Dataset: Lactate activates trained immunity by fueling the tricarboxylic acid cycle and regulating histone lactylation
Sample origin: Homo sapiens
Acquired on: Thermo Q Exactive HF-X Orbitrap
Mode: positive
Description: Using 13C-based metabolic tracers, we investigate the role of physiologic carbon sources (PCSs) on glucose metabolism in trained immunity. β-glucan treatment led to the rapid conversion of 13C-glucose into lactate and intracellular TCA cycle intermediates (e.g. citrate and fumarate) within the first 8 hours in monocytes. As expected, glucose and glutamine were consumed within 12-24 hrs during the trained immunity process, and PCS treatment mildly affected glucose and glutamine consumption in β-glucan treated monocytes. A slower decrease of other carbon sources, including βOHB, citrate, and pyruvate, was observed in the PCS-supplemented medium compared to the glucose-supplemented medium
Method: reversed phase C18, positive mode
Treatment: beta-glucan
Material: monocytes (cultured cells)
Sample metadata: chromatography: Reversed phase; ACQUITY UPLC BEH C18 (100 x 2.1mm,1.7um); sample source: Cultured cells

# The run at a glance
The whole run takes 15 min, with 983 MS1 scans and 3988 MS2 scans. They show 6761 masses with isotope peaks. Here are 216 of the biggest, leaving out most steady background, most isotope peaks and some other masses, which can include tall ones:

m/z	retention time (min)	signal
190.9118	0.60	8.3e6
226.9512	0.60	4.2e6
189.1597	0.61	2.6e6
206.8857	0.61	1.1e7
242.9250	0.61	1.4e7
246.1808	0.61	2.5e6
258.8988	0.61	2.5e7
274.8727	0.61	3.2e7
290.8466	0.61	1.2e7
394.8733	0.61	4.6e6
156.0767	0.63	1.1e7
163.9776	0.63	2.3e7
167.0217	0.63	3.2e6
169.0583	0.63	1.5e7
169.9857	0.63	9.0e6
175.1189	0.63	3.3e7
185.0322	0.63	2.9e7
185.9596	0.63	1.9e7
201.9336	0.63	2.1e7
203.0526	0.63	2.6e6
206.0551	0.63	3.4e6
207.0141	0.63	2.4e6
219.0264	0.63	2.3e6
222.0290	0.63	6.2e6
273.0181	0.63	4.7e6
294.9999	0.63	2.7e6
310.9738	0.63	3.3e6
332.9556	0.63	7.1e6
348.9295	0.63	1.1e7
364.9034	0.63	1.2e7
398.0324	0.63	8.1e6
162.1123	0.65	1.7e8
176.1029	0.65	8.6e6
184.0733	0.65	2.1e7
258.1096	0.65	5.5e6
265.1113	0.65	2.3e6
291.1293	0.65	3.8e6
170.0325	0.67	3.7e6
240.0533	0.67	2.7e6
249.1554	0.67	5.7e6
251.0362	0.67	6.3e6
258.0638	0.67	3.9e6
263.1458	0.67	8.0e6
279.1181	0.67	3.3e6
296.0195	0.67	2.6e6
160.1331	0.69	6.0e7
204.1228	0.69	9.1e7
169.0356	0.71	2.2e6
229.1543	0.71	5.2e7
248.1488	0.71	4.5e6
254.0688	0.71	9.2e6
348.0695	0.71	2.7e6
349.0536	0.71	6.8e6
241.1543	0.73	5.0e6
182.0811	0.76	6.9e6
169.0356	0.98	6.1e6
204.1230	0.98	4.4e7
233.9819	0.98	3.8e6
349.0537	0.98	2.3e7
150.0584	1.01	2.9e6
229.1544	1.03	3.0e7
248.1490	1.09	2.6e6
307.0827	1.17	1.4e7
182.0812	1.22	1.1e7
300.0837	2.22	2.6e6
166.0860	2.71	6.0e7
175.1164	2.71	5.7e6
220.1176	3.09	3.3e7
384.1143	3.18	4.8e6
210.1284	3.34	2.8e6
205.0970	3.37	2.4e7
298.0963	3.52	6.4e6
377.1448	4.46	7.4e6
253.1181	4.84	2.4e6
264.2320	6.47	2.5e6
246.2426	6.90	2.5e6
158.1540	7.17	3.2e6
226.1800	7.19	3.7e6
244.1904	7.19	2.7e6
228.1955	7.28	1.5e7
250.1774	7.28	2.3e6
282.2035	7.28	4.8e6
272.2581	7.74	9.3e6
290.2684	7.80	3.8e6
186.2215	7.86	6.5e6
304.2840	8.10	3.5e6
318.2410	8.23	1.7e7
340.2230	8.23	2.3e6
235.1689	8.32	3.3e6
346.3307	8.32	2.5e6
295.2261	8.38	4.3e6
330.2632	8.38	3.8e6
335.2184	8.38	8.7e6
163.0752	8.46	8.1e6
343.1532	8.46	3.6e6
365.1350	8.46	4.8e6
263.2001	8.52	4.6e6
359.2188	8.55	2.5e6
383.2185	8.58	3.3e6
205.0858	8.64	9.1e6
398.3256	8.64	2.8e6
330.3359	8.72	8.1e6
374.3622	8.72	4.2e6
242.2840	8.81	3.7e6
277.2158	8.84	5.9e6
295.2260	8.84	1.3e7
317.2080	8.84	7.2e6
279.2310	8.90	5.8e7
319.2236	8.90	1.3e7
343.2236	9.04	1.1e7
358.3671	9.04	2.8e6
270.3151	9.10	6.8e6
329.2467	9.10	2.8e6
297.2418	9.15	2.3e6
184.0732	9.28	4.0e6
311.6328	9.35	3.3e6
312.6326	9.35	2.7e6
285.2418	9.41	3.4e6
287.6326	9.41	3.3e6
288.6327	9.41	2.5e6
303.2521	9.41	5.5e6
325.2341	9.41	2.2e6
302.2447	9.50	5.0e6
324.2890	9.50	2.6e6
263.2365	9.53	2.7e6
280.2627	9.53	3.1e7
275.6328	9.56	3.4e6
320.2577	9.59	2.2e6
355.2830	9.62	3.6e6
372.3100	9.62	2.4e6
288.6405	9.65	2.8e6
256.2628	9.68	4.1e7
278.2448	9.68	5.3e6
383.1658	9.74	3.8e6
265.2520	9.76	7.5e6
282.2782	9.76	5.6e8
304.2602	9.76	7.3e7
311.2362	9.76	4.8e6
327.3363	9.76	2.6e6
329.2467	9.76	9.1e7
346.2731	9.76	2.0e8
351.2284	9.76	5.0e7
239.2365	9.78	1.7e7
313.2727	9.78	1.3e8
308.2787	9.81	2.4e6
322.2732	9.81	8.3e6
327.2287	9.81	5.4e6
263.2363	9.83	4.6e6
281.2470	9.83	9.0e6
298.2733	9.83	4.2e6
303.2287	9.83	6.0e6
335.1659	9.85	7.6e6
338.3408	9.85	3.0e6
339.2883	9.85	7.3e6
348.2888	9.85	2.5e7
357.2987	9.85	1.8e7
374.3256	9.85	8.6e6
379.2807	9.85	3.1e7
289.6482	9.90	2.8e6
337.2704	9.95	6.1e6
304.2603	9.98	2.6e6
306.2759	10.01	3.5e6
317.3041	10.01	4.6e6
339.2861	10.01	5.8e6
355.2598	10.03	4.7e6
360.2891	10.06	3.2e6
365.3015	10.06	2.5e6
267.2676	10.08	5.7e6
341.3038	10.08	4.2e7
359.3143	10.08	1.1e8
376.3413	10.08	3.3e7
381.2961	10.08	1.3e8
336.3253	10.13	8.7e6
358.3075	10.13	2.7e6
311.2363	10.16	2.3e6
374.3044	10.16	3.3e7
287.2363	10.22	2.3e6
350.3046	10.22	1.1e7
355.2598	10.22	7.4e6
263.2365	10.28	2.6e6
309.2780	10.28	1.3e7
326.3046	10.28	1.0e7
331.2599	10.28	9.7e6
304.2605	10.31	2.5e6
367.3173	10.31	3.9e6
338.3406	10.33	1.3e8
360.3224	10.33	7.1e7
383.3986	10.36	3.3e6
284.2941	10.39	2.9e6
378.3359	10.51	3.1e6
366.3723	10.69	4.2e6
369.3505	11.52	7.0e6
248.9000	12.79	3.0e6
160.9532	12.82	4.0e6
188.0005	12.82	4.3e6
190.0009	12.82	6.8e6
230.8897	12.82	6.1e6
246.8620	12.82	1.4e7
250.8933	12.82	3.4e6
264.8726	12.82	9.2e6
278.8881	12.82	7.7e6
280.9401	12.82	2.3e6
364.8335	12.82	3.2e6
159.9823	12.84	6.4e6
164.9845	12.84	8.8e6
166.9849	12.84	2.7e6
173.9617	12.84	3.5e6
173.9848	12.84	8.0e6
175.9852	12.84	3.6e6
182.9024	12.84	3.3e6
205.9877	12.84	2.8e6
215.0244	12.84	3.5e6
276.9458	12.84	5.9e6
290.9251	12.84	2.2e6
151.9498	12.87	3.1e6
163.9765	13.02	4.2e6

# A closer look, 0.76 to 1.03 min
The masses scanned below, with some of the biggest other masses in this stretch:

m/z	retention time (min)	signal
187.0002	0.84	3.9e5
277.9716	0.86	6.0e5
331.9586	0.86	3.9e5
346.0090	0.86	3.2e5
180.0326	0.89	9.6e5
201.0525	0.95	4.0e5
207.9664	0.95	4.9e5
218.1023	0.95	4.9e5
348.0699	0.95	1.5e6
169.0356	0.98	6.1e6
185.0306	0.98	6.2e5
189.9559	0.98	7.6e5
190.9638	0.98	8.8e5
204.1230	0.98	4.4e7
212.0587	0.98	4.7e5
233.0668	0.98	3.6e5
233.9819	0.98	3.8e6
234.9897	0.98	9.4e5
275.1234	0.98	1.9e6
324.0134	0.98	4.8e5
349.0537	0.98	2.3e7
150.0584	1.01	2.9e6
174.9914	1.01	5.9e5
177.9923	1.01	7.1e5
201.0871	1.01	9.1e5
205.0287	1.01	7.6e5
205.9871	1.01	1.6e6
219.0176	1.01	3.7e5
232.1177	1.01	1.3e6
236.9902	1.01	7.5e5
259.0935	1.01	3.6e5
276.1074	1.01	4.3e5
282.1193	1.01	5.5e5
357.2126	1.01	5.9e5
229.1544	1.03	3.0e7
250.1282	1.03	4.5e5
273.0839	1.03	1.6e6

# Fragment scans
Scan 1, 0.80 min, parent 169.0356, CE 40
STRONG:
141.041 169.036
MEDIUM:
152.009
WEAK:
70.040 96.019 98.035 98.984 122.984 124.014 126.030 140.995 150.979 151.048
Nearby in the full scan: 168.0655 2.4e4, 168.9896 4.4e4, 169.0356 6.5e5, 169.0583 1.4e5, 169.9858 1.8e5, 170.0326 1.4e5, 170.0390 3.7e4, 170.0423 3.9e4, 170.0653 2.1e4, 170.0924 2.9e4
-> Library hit: Uric acid; C5H4N4O3; [M+H]+; O=c1[nH]c(=O)c2[nH]c(=O)[nH]c2[nH]1. A positional isomer or stereoisomer could give the same spectrum. (Organoheterocyclic compounds / Imidazopyrimidines).
Fragment ions: 96.019 = C3H2N3O+ | 98.035 = C3H4N3O+ | 124.014 = C4H2N3O2+ | 126.030 = C4H4N3O2+ | 141.041 = C4H5N4O2+ | 169.036 = precursor

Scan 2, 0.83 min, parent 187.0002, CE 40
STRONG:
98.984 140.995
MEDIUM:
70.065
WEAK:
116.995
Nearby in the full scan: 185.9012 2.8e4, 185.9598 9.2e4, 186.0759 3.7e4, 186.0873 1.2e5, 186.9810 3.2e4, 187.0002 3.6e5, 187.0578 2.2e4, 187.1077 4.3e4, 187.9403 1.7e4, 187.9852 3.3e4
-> Precursor loses CH2O2 to 140.995.

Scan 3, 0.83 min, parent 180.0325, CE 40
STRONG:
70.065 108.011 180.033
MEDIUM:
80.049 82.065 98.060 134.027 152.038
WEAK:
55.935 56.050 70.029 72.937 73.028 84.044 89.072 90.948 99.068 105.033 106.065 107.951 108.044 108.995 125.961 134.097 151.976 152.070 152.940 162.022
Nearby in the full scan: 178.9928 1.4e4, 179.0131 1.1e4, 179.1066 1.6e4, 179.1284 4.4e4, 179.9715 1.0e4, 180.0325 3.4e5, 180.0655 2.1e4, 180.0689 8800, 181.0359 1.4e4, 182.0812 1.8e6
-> Composition C5H10NO4S+; not identified further. Possibly formed in the source. Confidence 0.99.
Fragment ions: 56.050 = C3H6N+ | 70.029 = C3H4NO+ | 70.065 = C4H8N+ | 73.028 = C3H5O2+ | 80.049 = C5H6N+ | 82.065 = C5H8N+ | 84.044 = C4H6NO+ | 98.060 = C5H8NO+ | 108.011 = C2H6NO2S+ | 108.995 = C2H5O3S+ | 134.027 = C4H8NO2S+ | 152.038 = C4H10NO3S+ | 162.022 = C5H8NO3S+ | 180.033 = precursor

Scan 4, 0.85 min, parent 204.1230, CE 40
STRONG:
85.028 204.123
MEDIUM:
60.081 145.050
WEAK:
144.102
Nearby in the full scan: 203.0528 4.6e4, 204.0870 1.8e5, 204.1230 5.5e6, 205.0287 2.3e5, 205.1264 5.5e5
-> Composition C9H18NO4+; not identified further. Confidence 1.00. Class: Carboxylic acids and derivatives.
Fragment ions: 60.081 = C3H10N+ | 85.028 = C4H5O2+ | 145.050 = C6H9O4+ | 204.123 = precursor

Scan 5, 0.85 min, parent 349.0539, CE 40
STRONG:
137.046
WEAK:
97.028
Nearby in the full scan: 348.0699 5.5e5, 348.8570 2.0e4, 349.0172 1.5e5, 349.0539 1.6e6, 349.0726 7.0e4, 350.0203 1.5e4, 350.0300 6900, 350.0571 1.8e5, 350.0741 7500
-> [M+H]+ of C10H13N4O8P, probably Inosine-5'-monophosphate, O=c1nc[nH]c2c1ncn2C1OC(COP(=O)(O)O)C(O)C1O. Confidence 0.88.
Fragment ions: 97.028 = C5H5O2+ | 137.046 = C5H5N4O+
Possible structures for C10H13N4O8P [M+H]+ (probability): Inosine-5'-monophosphate, O=c1nc[nH]c2c1ncn2C1OC(COP(=O)(O)O)C(O)C1O: 88% | none of these: 12%

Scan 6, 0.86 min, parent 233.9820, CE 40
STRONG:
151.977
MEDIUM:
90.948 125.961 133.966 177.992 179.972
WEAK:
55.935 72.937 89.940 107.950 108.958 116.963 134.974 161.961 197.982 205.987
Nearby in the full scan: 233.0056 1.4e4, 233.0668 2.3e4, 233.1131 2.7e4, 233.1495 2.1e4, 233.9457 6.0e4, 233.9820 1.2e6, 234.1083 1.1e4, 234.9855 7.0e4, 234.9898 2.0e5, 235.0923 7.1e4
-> Likely inorganic or metal-containing ion. Confidence 0.80.

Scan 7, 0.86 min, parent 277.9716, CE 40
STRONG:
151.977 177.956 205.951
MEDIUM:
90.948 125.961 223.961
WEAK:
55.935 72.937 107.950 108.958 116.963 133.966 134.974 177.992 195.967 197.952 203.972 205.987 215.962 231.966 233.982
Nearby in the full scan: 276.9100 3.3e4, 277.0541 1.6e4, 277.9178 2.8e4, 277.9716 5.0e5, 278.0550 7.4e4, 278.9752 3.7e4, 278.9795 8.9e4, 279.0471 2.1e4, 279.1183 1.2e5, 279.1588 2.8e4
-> Likely inorganic or metal-containing ion. Confidence 0.65.

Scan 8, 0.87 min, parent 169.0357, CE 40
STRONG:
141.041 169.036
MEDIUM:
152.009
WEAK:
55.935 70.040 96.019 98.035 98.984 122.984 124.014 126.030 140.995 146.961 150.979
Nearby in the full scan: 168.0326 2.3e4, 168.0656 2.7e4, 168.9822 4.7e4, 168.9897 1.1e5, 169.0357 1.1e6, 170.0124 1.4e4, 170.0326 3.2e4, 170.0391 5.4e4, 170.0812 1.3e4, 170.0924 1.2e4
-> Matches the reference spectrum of Uric acid. Formula C5H4N4O3, ion [M+H]+, structure O=c1[nH]c(=O)c2[nH]c(=O)[nH]c2[nH]1. (Organoheterocyclic compounds > Imidazopyrimidines).
Fragment ions: 96.019 = C3H2N3O+ | 98.035 = C3H4N3O+ | 124.014 = C4H2N3O2+ | 126.030 = C4H4N3O2+ | 141.041 = C4H5N4O2+ | 169.036 = precursor

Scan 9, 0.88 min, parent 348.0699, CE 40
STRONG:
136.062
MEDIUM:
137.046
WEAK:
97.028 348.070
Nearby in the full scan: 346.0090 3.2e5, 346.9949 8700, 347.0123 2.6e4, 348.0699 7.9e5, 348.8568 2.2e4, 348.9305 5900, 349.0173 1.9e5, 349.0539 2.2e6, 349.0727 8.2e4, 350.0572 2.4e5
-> Likely adenosine 5'-monophosphate, Nc1ncnc2c1ncn2C1OC(COP(=O)(O)O)C(O)C1O or a close isomer (C10H14N5O7P, [M+H]+). Confidence 0.85. Class: Purine nucleotides.
Fragment ions: 97.028 = C5H5O2+ | 136.062 = C5H6N5+ | 137.046 = C5H5N4O+ | 348.070 = precursor
Possible structures for C10H14N5O7P [M+H]+ (probability): adenosine 5'-monophosphate, Nc1ncnc2c1ncn2C1OC(COP(=O)(O)O)C(O)C1O: 45% | 3'-AMP, Nc1ncnc2c1ncn2C1OC(CO)C(OP(=O)(O)O)C1O: 3% | none of these: 52%

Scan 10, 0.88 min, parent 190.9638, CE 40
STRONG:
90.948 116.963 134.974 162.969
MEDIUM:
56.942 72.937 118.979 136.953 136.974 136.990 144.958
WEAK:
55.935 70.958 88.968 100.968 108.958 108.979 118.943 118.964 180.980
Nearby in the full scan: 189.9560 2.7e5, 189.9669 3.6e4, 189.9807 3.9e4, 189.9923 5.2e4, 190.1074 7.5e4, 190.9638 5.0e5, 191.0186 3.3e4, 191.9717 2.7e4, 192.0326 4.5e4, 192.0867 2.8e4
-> Likely inorganic or metal-containing ion. Confidence 0.80.

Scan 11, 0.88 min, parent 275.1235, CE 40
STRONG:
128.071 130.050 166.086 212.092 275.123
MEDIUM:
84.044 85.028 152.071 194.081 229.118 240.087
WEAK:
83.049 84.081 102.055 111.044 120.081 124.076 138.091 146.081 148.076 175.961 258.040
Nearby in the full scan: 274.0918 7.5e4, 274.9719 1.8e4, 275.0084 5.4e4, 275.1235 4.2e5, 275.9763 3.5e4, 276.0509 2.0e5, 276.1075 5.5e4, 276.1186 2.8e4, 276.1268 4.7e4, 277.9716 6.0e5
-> C11H19N2O6+; most likely C11H18N2O6 as [M+H]+. No structure assigned. Confidence 0.91. Class: Carboxylic acids and derivatives.
Fragment ions: 83.049 = C5H7O+ | 84.044 = C4H6NO+ | 84.081 = C5H10N+ | 85.028 = C4H5O2+ | 102.055 = C4H8NO2+ | 111.044 = C6H7O2+ | 124.076 = C7H10NO+ | 128.071 = C6H10NO2+ | 130.050 = C5H8NO3+ | 138.091 = C8H12NO+ | 146.081 = C6H12NO3+ | 152.071 = C8H10NO2+ | 166.086 = C9H12NO2+ | 194.081 = C10H12NO3+ | 212.092 = C10H14NO4+ | 229.118 = C10H17N2O4+ | 240.087 = C11H14NO5+ | 275.123 = precursor

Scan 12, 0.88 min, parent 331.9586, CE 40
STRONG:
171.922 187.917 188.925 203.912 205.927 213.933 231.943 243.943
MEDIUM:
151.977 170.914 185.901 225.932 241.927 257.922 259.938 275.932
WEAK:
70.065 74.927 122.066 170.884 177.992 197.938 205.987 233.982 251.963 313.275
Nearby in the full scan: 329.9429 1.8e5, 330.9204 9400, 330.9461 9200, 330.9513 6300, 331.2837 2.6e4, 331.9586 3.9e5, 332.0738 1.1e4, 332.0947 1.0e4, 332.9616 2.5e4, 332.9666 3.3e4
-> Likely inorganic or metal-containing ion. Confidence 0.80.

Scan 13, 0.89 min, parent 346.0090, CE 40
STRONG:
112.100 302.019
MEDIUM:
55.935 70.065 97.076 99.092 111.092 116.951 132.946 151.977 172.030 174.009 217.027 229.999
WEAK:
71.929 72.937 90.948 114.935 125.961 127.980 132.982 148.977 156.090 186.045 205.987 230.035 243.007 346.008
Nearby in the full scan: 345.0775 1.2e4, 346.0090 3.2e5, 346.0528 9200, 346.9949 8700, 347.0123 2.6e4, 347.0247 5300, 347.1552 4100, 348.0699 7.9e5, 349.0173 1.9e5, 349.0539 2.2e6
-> Reads as iron adduct ion (FeC10H14N2O8+). Confidence 0.67.

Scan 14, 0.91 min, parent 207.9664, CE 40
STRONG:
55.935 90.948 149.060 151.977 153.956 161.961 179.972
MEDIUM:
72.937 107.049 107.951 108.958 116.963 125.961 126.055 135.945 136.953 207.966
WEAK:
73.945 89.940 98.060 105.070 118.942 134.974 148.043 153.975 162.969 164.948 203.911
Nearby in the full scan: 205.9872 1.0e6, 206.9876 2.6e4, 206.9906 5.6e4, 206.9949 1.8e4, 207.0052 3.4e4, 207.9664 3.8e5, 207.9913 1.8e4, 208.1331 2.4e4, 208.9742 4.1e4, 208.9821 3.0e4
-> Likely inorganic or metal-containing ion. Confidence 0.80.

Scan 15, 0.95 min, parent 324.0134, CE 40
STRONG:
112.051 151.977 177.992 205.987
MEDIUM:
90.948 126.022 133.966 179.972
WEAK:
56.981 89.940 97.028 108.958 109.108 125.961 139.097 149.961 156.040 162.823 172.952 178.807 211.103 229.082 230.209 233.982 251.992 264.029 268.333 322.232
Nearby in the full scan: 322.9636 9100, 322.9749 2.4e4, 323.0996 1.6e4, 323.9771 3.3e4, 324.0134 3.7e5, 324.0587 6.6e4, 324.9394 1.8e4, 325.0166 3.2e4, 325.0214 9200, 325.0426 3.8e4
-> Candidate ion formulas, none certain: C8H12N3O7P2+ 0.51; C8H10N3O9S+ 0.21. If right, neutral C8H11N3O7P2, [M+H]+. Assuming C8H12N3O7P2+: peaks explained: 251.992 C5H8N3O5P2+, 233.982 C5H6N3O4P2+, 205.987 C4H6N3O3P2+, 156.040 C5H6N3O3+, 112.051 C4H6N3O+, 97.028 C5H5O2+.

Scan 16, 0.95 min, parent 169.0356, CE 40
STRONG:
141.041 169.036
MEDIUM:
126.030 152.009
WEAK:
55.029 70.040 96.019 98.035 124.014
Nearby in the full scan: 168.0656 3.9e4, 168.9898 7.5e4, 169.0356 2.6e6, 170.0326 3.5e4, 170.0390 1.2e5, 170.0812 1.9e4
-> Putatively Uric acid (C5H4N4O3, [M+H]+): O=c1[nH]c(=O)c2[nH]c(=O)[nH]c2[nH]1 No standard was run, so an isomer is possible. (Imidazopyrimidines).
Fragment ions: 96.019 = C3H2N3O+ | 98.035 = C3H4N3O+ | 124.014 = C4H2N3O2+ | 126.030 = C4H4N3O2+ | 141.041 = C4H5N4O2+ | 169.036 = precursor

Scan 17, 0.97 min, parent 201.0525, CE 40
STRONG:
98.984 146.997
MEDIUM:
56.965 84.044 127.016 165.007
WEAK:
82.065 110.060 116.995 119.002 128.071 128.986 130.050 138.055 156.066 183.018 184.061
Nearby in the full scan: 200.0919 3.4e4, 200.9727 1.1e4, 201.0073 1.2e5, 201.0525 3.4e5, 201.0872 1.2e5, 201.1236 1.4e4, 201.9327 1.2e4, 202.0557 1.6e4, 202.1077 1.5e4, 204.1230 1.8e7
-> Best ion formula, uncertain: C5H14O6P+. Confidence 0.89.
Fragment ions: 98.984 = H4O4P+ | 116.995 = H6O5P+ | 127.016 = C2H8O4P+
Possible structures for C5H13O6P [M+H]+ (probability): 2,3-dihydroxypropyl ethyl hydrogen phosphate, CCOP(=O)(O)OCC(O)CO: 40% | 1,3-dihydroxypropan-2-yl ethyl hydrogen phosphate, CCOP(=O)(O)OC(CO)CO: 5% | 1,5-dihydroxypentan-3-yl dihydrogen phosphate, O=P(O)(O)OC(CCO)CCO: 4% | none of these: 51%

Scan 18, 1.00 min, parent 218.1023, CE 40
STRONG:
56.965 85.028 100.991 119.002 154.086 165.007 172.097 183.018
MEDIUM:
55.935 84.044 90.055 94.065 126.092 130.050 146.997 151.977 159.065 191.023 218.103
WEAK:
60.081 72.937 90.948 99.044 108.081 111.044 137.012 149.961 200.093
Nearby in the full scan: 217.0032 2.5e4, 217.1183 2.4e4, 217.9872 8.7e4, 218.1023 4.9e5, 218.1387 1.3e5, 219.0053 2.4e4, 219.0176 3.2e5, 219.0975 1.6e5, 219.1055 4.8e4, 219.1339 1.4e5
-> C9H16NO5+; most likely C9H15NO5 as [M+H]+. No structure assigned. Confidence 0.89.
Fragment ions: 60.081 = C3H10N+ | 84.044 = C4H6NO+ | 85.028 = C4H5O2+ | 90.055 = C3H8NO2+ | 94.065 = C6H8N+ | 99.044 = C5H7O2+ | 108.081 = C7H10N+ | 111.044 = C6H7O2+ | 126.092 = C7H12NO+ | 130.050 = C5H8NO3+ | 154.086 = C8H12NO2+ | 159.065 = C7H11O4+ | 172.097 = C8H14NO3+ | 200.093 = C9H14NO4+ | 218.103 = precursor
Possible structures for C9H15NO5 [M+H]+ (probability): CC(=O)C(CCC(=O)O)NC(C)C(=O)O (in silico): 8% | 6-amino-3,3-dimethyl-2-oxoheptanedioic acid, CC(C)(CCC(N)C(=O)O)C(=O)C(=O)O: 3% | none of these: 89%

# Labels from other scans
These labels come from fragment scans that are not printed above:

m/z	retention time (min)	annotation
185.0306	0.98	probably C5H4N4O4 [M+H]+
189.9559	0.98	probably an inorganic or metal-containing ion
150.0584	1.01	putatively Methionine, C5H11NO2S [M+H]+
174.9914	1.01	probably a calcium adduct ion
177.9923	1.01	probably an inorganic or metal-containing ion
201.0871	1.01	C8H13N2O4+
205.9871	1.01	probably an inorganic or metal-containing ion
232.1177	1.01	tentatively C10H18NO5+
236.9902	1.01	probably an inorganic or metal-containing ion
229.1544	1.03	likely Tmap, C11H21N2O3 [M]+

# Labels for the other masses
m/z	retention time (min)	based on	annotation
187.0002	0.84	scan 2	unlabelled
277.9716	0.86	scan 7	probably an inorganic or metal-containing ion
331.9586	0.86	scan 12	probably an inorganic or metal-containing ion
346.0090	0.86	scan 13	probably an iron adduct ion
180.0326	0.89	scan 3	C5H10NO4S+
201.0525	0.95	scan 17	tentatively C5H14O6P+
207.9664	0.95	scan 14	probably an inorganic or metal-containing ion
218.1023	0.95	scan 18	probably C9H15NO5 [M+H]+
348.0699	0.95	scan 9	likely adenosine 5'-monophosphate or an isomer, C10H14N5O7P [M+H]+
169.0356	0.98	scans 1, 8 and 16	putatively Uric acid, C5H4N4O3 [M+H]+
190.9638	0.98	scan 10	probably an inorganic or metal-containing ion
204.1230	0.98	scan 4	C9H18NO4+
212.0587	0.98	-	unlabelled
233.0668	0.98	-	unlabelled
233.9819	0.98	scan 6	probably an inorganic or metal-containing ion
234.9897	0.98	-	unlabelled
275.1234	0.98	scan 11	probably C11H18N2O6 [M+H]+
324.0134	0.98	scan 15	unlabelled
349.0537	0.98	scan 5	likely Inosine-5'-monophosphate, C10H13N4O8P [M+H]+
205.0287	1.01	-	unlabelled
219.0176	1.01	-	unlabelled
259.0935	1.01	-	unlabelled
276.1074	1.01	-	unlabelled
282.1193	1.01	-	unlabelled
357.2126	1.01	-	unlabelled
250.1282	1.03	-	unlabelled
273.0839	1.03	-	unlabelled